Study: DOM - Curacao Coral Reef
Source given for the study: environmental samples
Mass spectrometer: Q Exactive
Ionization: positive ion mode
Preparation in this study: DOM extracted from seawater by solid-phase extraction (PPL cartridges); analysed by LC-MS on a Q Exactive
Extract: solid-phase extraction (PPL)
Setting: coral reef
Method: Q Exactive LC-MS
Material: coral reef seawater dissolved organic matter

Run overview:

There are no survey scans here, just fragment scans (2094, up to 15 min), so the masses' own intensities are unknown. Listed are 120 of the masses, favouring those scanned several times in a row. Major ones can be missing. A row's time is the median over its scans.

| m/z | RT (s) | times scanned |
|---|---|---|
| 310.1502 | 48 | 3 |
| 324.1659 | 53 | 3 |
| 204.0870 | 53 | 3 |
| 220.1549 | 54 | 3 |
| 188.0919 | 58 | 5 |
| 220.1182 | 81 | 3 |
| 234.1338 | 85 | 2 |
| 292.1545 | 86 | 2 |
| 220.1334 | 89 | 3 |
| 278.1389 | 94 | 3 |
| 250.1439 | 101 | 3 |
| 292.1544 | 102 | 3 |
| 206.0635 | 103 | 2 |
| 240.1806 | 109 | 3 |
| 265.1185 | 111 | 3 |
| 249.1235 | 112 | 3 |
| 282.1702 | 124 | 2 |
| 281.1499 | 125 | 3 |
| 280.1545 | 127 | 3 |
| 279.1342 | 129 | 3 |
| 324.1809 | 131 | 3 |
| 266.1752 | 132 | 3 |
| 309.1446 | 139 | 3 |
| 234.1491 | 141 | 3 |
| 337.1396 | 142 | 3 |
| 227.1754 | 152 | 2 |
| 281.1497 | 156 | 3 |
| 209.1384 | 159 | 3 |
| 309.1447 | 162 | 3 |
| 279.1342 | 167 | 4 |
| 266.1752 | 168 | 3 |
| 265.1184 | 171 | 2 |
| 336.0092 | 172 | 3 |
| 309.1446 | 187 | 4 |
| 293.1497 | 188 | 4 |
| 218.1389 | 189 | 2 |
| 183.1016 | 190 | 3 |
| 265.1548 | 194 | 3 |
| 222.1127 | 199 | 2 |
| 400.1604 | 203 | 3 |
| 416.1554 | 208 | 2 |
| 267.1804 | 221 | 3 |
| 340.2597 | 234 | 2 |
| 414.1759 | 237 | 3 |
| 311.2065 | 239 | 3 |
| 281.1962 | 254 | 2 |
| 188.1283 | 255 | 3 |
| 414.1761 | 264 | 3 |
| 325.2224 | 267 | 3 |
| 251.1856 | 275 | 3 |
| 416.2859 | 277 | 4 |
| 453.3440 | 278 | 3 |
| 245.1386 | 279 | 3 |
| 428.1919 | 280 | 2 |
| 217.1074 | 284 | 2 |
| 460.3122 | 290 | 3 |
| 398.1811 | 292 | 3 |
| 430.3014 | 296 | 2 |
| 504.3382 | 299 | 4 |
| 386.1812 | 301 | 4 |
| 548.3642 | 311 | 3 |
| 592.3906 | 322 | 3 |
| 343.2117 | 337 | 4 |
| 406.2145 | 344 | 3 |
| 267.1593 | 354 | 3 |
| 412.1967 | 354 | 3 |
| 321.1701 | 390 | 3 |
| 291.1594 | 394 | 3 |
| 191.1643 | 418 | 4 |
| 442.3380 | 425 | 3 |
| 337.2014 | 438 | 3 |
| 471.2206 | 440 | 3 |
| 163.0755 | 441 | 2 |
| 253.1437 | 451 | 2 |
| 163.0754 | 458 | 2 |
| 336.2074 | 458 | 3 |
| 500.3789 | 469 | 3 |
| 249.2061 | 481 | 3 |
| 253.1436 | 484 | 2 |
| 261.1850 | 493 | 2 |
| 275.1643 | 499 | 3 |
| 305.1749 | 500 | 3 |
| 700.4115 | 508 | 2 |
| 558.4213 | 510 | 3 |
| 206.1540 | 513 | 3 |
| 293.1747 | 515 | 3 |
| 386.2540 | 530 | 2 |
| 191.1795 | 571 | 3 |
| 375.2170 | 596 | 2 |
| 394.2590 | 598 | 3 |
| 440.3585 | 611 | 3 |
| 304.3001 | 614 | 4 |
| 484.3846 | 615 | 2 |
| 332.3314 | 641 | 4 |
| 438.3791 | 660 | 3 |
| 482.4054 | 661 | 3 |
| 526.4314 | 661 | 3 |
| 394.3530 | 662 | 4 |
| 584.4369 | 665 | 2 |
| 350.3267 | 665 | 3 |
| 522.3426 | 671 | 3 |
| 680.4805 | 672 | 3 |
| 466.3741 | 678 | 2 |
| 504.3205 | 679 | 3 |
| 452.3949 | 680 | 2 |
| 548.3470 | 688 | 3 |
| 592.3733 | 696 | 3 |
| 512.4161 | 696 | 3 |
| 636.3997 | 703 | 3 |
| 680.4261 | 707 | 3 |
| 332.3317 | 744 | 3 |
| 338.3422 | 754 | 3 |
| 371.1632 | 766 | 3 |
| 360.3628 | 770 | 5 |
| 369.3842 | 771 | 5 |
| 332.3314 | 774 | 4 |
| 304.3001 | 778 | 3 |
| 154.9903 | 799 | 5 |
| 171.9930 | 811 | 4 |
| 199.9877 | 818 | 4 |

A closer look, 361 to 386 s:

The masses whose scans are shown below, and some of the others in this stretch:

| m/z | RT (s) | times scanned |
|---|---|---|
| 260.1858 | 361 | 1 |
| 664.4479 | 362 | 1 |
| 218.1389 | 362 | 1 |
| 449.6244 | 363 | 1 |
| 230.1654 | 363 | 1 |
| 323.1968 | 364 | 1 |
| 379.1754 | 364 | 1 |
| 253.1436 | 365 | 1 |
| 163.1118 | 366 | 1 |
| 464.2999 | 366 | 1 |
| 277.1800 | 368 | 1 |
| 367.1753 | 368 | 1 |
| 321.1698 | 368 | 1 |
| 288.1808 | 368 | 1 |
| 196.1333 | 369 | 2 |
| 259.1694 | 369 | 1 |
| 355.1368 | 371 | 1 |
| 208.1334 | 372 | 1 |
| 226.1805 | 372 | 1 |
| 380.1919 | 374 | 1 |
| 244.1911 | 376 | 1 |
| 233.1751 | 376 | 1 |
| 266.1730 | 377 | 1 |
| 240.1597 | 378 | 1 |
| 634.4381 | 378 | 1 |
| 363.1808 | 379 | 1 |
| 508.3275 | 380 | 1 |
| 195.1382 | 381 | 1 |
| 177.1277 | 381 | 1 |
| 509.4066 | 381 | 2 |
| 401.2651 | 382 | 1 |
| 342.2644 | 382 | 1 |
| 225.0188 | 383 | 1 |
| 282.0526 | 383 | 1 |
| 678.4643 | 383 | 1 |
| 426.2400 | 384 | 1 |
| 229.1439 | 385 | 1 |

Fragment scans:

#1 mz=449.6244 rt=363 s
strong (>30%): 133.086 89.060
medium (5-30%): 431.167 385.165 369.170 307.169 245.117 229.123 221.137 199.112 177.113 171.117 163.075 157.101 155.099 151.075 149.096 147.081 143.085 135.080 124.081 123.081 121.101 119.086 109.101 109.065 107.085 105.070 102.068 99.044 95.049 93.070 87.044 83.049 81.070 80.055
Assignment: By mass alone: 171.117 C13H15+, 157.101 C12H13+, 151.075 C9H11O2+, 149.096 C10H13O+, 143.085 C11H11+, 135.080 C9H11O+, 133.086 C6H13O3+, 123.081 C8H11O+, 121.101 C9H13+, 119.086 C9H11+, 109.101 C8H13+, 109.065 C7H9O+, 107.085 C8H11+, 105.070 C8H9+, 99.044 C5H7O2+, 95.049 C6H7O+, 93.070 C7H9+, 89.060 C4H9O2+, 87.044 C4H7O2+, 83.049 C5H7O+, 81.070 C6H9+.

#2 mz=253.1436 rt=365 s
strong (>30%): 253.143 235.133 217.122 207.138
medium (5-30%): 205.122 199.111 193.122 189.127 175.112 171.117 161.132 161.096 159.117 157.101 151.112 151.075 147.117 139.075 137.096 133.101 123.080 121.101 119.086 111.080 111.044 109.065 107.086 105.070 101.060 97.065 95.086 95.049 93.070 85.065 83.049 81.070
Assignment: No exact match. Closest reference: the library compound, CC(C(=O)O)=C1CCC2(C)CCC(=O)C(C)C2C1=O ([M+H]+ 265.1434), shifted by -12.0000 (-C). (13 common, 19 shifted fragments) That gives C14H20O4 ([M+H]+). The link is tentative.
Assigned peaks: 81.070 C6H9+; 83.049 C5H7O+; 85.065 C5H9O+; 93.070 C7H9+; 95.086 C7H11+; 97.065 C6H9O+; 105.070 C8H9+; 107.086 C8H11+; 109.065 C7H9O+; 111.080 C7H11O+; 119.086 C9H11+; 121.101 C9H13+; 123.080 C8H11O+; 133.101 C10H13+; 137.096 C9H13O+; 139.075 C8H11O2+; 147.117 C11H15+; 151.075 C9H11O2+; 151.112 C10H15O+; 159.117 C12H15+ loss of C2H6O4; 161.096 C11H13O+ loss of C3H8O3; 161.132 C12H17+ loss of C2H4O4; 171.117 C13H15+; 175.112 C12H15O+ loss of C2H6O3; 189.127 C13H17O+ loss of CH2O2 + H2O; 193.122 C12H17O2+ loss of C2H4O2; 205.122 C13H17O2+ loss of CH4O2; 207.138 C13H19O2+ loss of CH2O2; 217.122 C14H17O2+ loss of 2 H2O; 235.133 C14H19O3+ loss of H2O; 253.143 C14H21O4+ precursor

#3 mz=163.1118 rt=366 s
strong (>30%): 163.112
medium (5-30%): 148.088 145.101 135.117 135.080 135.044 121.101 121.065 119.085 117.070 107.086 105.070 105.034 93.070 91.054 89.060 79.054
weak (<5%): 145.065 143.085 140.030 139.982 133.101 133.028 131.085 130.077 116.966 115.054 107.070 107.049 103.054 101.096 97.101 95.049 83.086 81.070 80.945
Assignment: Ion formula C11H15O+; adduct and structure open. Confidence 1.00.
Assigned peaks: 79.054 C6H7+ loss of C5H8O; 81.070 C6H9+ loss of C5H6O; 91.054 C7H7+ loss of C4H8O; 93.070 C7H9+ loss of C4H6O; 95.049 C6H7O+ loss of C5H8; 97.101 C7H13+ loss of C4H2O; 103.054 C8H7+ loss of C3H8O; 105.034 C7H5O+ loss of C4H10; 105.070 C8H9+ loss of C3H6O; 107.049 C7H7O+ loss of C4H8; 107.086 C8H11+ loss of C3H4O; 115.054 C9H7+; 117.070 C9H9+ loss of C2H6O; 119.085 C9H11+ loss of C2H4O; 121.065 C8H9O+ loss of C3H6; 121.101 C9H13+ loss of C2H2O; 130.077 C10H10+•; 131.085 C10H11+ loss of CH4O; 133.101 C10H13+ loss of CH2O; 135.080 C9H11O+ loss of C2H4; 135.117 C10H15+ loss of CO; 145.101 C11H13+ loss of H2O; 148.088 C10H12O+•; 163.112 C11H15O+ precursor

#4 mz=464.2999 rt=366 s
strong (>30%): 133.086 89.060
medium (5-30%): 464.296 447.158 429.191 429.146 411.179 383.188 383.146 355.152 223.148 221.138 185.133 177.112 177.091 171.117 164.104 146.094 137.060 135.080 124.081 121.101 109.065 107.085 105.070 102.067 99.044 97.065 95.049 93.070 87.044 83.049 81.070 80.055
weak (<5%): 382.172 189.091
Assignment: Tentative formulas, best first: C26H42NO6+ 0.12. By mass alone: 171.117 C13H15+, 137.060 C8H9O2+, 135.080 C9H11O+, 133.086 C6H13O3+, 121.101 C9H13+, 109.065 C7H9O+, 107.085 C8H11+, 105.070 C8H9+, 99.044 C5H7O2+, 97.065 C6H9O+, 95.049 C6H7O+, 93.070 C7H9+, 89.060 C4H9O2+, 87.044 C4H7O2+, 83.049 C5H7O+, 81.070 C6H9+.

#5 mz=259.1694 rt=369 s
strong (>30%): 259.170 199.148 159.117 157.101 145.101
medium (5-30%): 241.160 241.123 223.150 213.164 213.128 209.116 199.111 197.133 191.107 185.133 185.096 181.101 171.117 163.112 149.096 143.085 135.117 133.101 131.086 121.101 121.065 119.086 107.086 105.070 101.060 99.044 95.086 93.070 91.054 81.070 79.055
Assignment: Ion formula C17H23O2+; adduct and structure open. Confidence 1.00.
Assigned peaks: 79.055 C6H7+; 81.070 C6H9+; 91.054 C7H7+; 93.070 C7H9+; 95.086 C7H11+; 99.044 C5H7O2+; 101.060 C5H9O2+; 105.070 C8H9+; 107.086 C8H11+; 119.086 C9H11+; 121.065 C8H9O+; 121.101 C9H13+; 131.086 C10H11+; 133.101 C10H13+; 135.117 C10H15+; 143.085 C11H11+; 145.101 C11H13+; 149.096 C10H13O+; 157.101 C12H13+; 159.117 C12H15+; 163.112 C11H15O+ loss of C6H8O; 171.117 C13H15+ loss of C4H8O2; 181.101 C14H13+; 185.096 C13H13O+ loss of C4H10O; 185.133 C14H17+ loss of C3H6O2; 191.107 C12H15O2+ loss of C5H8; 197.133 C15H17+ loss of C2H6O2; 199.111 C14H15O+ loss of C3H8O; 199.148 C15H19+ loss of C2H4O2; 213.128 C15H17O+ loss of C2H6O; 213.164 C16H21+ loss of CH2O2; 241.160 C17H21O+ loss of H2O; 259.170 C17H23O2+ precursor

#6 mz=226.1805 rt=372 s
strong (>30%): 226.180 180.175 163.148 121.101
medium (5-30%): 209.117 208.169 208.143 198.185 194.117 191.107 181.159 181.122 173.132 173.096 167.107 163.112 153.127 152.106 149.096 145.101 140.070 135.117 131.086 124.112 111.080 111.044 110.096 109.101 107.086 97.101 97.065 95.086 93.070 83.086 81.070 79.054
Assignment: Ion formula C13H24NO2+; adduct and structure open. Confidence 1.00.
Assigned peaks: 79.054 C6H7+; 81.070 C6H9+; 83.086 C6H11+; 93.070 C7H9+; 95.086 C7H11+; 97.065 C6H9O+; 97.101 C7H13+; 107.086 C8H11+; 109.101 C8H13+; 110.096 C7H12N+; 111.044 C6H7O2+; 111.080 C7H11O+; 121.101 C9H13+; 124.112 C8H14N+; 131.086 C10H11+; 135.117 C10H15+ loss of C3H9NO2; 140.070 C7H10NO2+ loss of C6H14; 145.101 C11H13+; 149.096 C10H13O+; 152.106 C9H14NO+ loss of C4H10O; 153.127 C10H17O+ loss of C3H7NO; 163.112 C11H15O+; 163.148 C12H19+ loss of CH5NO2; 167.107 C10H15O2+ loss of C3H9N; 173.132 C13H17+ loss of 2 H2O + NH3; 180.175 C12H22N+ loss of CH2O2; 181.122 C11H17O2+ loss of C2H7N; 181.159 C12H21O+ loss of CH3NO; 198.185 C12H24NO+ loss of CO; 208.169 C13H22NO+ loss of H2O; 226.180 C13H24NO2+ precursor

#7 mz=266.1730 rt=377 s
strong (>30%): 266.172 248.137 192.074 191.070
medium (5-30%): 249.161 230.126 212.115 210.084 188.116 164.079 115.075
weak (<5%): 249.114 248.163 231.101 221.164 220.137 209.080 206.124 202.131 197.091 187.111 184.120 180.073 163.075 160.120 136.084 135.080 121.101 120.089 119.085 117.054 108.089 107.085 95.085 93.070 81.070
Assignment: Ion formula C13H25NNaO3+; adduct and structure open. Another ion of the same compound would help confirm this.

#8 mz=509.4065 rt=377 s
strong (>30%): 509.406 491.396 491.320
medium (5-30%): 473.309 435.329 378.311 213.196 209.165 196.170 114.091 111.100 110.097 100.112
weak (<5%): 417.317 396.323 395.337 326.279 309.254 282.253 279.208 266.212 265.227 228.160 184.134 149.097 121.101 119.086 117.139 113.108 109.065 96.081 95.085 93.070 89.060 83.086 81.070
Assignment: C28H53N4O4+; most likely C28H52N4O4 as [M+H]+. No structure assigned. This scan alone may not settle the call. Confidence 0.86.
Assigned peaks: 81.070 C6H9+; 83.086 C6H11+; 93.070 C7H9+; 96.081 C6H10N+; 100.112 C6H14N+; 109.065 C7H9O+; 110.097 C7H12N+; 114.091 C6H12NO+; 184.134 C10H18NO2+; 196.170 C12H22NO+; 209.165 C12H21N2O+; 213.196 C12H25N2O+; 228.160 C12H22NO3+; 265.227 C16H29N2O+; 266.212 C16H28NO2+; 282.253 C16H32N3O+; 326.279 C18H36N3O2+; 378.311 C22H40N3O2+; 395.337 C22H43N4O2+; 491.396 C28H51N4O3+ loss of H2O; 509.406 C28H53N4O4+ precursor

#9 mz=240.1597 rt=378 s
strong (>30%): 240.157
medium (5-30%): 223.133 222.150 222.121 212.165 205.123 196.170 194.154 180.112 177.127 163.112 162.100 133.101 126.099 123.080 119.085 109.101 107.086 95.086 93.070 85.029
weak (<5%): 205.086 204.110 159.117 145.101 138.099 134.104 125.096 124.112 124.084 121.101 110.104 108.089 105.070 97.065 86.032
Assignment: Tentative formulas, best first: C13H22NO3+ 0.94. Assuming C13H22NO3+: assigned ions: 223.133 C13H19O3+, 222.150 C13H20NO2+, 212.165 C12H22NO2+, 205.123 C13H17O2+, 196.170 C12H22NO+, 194.154 C12H20NO+, 177.127 C12H17O+, 163.112 C11H15O+, 159.117 C12H15+, 145.101 C11H13+, 133.101 C10H13+, 125.096 C8H13O+, 124.112 C8H14N+, 123.080 C8H11O+, 121.101 C9H13+, 119.085 C9H11+, 109.101 C8H13+, 107.086 C8H11+, 105.070 C8H9+, 97.065 C6H9O+, 95.086 C7H11+, 93.070 C7H9+, 85.029 C4H5O2+. Neutral losses: NH3 to 223.133, H2O to 222.150, H2O + NH3 to 205.123, CH2O2 to 194.154.

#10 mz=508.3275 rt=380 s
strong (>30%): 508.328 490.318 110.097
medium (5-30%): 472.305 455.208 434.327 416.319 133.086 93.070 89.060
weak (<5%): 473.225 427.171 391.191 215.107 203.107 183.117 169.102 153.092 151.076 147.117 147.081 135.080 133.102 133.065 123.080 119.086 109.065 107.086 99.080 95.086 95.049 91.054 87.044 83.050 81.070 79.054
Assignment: Ion formula C28H46NO7+; adduct and structure open. Confidence 1.00.
Assigned peaks: 79.054 C6H7+; 81.070 C6H9+; 83.050 C5H7O+; 87.044 C4H7O2+; 91.054 C7H7+; 93.070 C7H9+; 95.049 C6H7O+; 95.086 C7H11+; 99.080 C6H11O+; 107.086 C8H11+; 109.065 C7H9O+; 110.097 C7H12N+; 119.086 C9H11+; 123.080 C8H11O+; 133.065 C9H9O+; 133.102 C10H13+; 135.080 C9H11O+; 147.081 C10H11O+; 147.117 C11H15+; 151.076 C9H11O2+; 153.092 C9H13O2+; 183.117 C14H15+; 203.107 C13H15O2+; 434.327 C26H44NO4+ loss of C2H2O3; 472.305 C28H42NO5+ loss of 2 H2O; 490.318 C28H44NO6+ loss of H2O; 508.328 C28H46NO7+ precursor

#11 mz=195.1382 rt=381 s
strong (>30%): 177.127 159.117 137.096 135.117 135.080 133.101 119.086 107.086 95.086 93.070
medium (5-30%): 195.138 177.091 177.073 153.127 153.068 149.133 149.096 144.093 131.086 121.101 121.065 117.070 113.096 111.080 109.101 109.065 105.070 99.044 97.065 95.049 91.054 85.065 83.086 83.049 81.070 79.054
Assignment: Ion formula C12H19O2+; adduct and structure open. Confidence 1.00.
Assigned peaks: 79.054 C6H7+; 81.070 C6H9+; 83.049 C5H7O+; 83.086 C6H11+; 85.065 C5H9O+; 91.054 C7H7+; 93.070 C7H9+; 95.049 C6H7O+; 95.086 C7H11+; 97.065 C6H9O+ loss of C6H10O; 99.044 C5H7O2+ loss of C7H12; 105.070 C8H9+ loss of C4H10O2; 107.086 C8H11+ loss of C4H8O2; 109.065 C7H9O+ loss of C5H10O; 109.101 C8H13+ loss of C4H6O2; 111.080 C7H11O+ loss of C5H8O; 113.096 C7H13O+ loss of C5H6O; 117.070 C9H9+; 119.086 C9H11+ loss of C3H8O2; 121.065 C8H9O+ loss of C4H10O; 121.101 C9H13+ loss of C3H6O2; 131.086 C10H11+; 133.101 C10H13+ loss of C2H6O2; 135.080 C9H11O+ loss of C3H8O; 135.117 C10H15+ loss of C2H4O2; 137.096 C9H13O+ loss of C3H6O; 149.096 C10H13O+ loss of C2H6O; 149.133 C11H17+ loss of CH2O2; 153.127 C10H17O+ loss of C2H2O; 159.117 C12H15+ loss of 2 H2O; 177.127 C12H17O+ loss of H2O; 195.138 C12H19O2+ precursor

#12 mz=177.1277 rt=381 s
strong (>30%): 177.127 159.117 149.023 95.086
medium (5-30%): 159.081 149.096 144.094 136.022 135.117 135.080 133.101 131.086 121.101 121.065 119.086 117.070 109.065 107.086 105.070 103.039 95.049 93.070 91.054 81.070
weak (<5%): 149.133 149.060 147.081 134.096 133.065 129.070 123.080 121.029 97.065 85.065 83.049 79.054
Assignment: Ion formula C12H17O+; adduct and structure open. Confidence 1.00.
Assigned peaks: 79.054 C6H7+ loss of C6H10O; 81.070 C6H9+ loss of C6H8O; 83.049 C5H7O+ loss of C7H10; 91.054 C7H7+ loss of C5H10O; 93.070 C7H9+ loss of C5H8O; 95.049 C6H7O+ loss of C6H10; 95.086 C7H11+ loss of C5H6O; 97.065 C6H9O+ loss of C6H8; 105.070 C8H9+ loss of C4H8O; 107.086 C8H11+ loss of C4H6O; 109.065 C7H9O+ loss of C5H8; 117.070 C9H9+ loss of C3H8O; 119.086 C9H11+ loss of C3H6O; 121.065 C8H9O+ loss of C4H8; 121.101 C9H13+ loss of C3H4O; 123.080 C8H11O+ loss of C4H6; 131.086 C10H11+ loss of C2H6O; 133.101 C10H13+ loss of C2H4O; 135.080 C9H11O+ loss of C3H6; 135.117 C10H15+ loss of C2H2O; 149.096 C10H13O+ loss of C2H4; 149.133 C11H17+ loss of CO; 159.117 C12H15+ loss of H2O; 177.127 C12H17O+ precursor

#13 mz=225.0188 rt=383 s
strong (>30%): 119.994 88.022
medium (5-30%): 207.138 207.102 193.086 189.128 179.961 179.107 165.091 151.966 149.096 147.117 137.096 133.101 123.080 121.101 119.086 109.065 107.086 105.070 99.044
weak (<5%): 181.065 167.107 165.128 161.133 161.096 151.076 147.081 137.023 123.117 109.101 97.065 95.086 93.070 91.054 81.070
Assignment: No annotation.

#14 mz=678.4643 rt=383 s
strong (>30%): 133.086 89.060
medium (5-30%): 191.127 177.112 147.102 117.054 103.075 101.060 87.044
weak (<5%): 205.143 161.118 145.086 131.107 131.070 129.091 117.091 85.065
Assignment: C31H68NO14+; most likely C31H64O14 as [M+NH4]+. No structure assigned. Confidence 0.92.
Assigned peaks: 87.044 C4H7O2+; 89.060 C4H9O2+; 101.060 C5H9O2+; 103.075 C5H11O2+; 117.054 C5H9O3+; 133.086 C6H13O3+; 147.102 C7H15O3+; 177.112 C8H17O4+; 191.127 C9H19O4+

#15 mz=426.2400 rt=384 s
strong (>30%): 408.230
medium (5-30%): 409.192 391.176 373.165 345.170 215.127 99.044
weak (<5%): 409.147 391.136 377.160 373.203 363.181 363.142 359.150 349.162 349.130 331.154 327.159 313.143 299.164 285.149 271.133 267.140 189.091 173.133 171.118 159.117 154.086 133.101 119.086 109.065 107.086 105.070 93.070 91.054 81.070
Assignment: Tentative formulas, best first: C22H37NO5P+ 0.74; C23H37ClNO4+ 0.13. The first would be C22H36NO5P as [M+H]+. Assuming C22H37NO5P+: fragments: 408.230 C22H35NO4P+, 99.044 C5H7O2+, 91.054 C7H7+. Neutral losses: H2O to 408.230.

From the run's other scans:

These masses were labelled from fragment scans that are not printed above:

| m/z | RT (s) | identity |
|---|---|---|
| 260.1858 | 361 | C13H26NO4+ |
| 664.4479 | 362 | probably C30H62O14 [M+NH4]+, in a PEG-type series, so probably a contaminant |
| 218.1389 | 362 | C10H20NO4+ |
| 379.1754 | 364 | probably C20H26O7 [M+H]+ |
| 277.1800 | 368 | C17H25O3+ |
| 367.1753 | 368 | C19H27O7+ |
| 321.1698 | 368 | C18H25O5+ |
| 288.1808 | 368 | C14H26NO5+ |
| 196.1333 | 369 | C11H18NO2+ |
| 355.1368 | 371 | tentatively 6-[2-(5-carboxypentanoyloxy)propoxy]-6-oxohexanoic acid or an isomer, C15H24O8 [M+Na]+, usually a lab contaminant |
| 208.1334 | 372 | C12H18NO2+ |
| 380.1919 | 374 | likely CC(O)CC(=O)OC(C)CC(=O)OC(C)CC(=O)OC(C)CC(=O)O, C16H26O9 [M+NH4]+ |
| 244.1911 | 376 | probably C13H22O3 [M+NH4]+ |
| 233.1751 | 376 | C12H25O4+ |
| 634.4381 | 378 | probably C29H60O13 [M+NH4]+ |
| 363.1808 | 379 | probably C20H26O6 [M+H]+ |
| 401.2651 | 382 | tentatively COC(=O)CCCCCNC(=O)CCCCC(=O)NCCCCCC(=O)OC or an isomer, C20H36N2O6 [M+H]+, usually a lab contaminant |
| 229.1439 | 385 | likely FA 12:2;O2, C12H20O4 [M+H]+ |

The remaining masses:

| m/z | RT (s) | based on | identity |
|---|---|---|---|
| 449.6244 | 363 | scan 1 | no label |
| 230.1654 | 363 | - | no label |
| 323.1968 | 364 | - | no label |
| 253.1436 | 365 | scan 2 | probably C14H20O4 [M+H]+ |
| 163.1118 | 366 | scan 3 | C11H15O+ |
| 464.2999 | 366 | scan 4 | no label |
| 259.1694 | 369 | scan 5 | C17H23O2+ |
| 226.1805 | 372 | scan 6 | C13H24NO2+ |
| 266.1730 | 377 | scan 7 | probably C13H25NNaO3+ |
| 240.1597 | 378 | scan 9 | no label |
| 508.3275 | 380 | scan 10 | C28H46NO7+ |
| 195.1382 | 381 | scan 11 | C12H19O2+ |
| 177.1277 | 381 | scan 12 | C12H17O+ |
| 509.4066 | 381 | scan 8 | probably C28H52N4O4 [M+H]+ |
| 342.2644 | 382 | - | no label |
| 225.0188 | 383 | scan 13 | no label |
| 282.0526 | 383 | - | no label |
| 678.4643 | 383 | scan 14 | probably C31H64O14 [M+NH4]+ |
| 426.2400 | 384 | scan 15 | no label |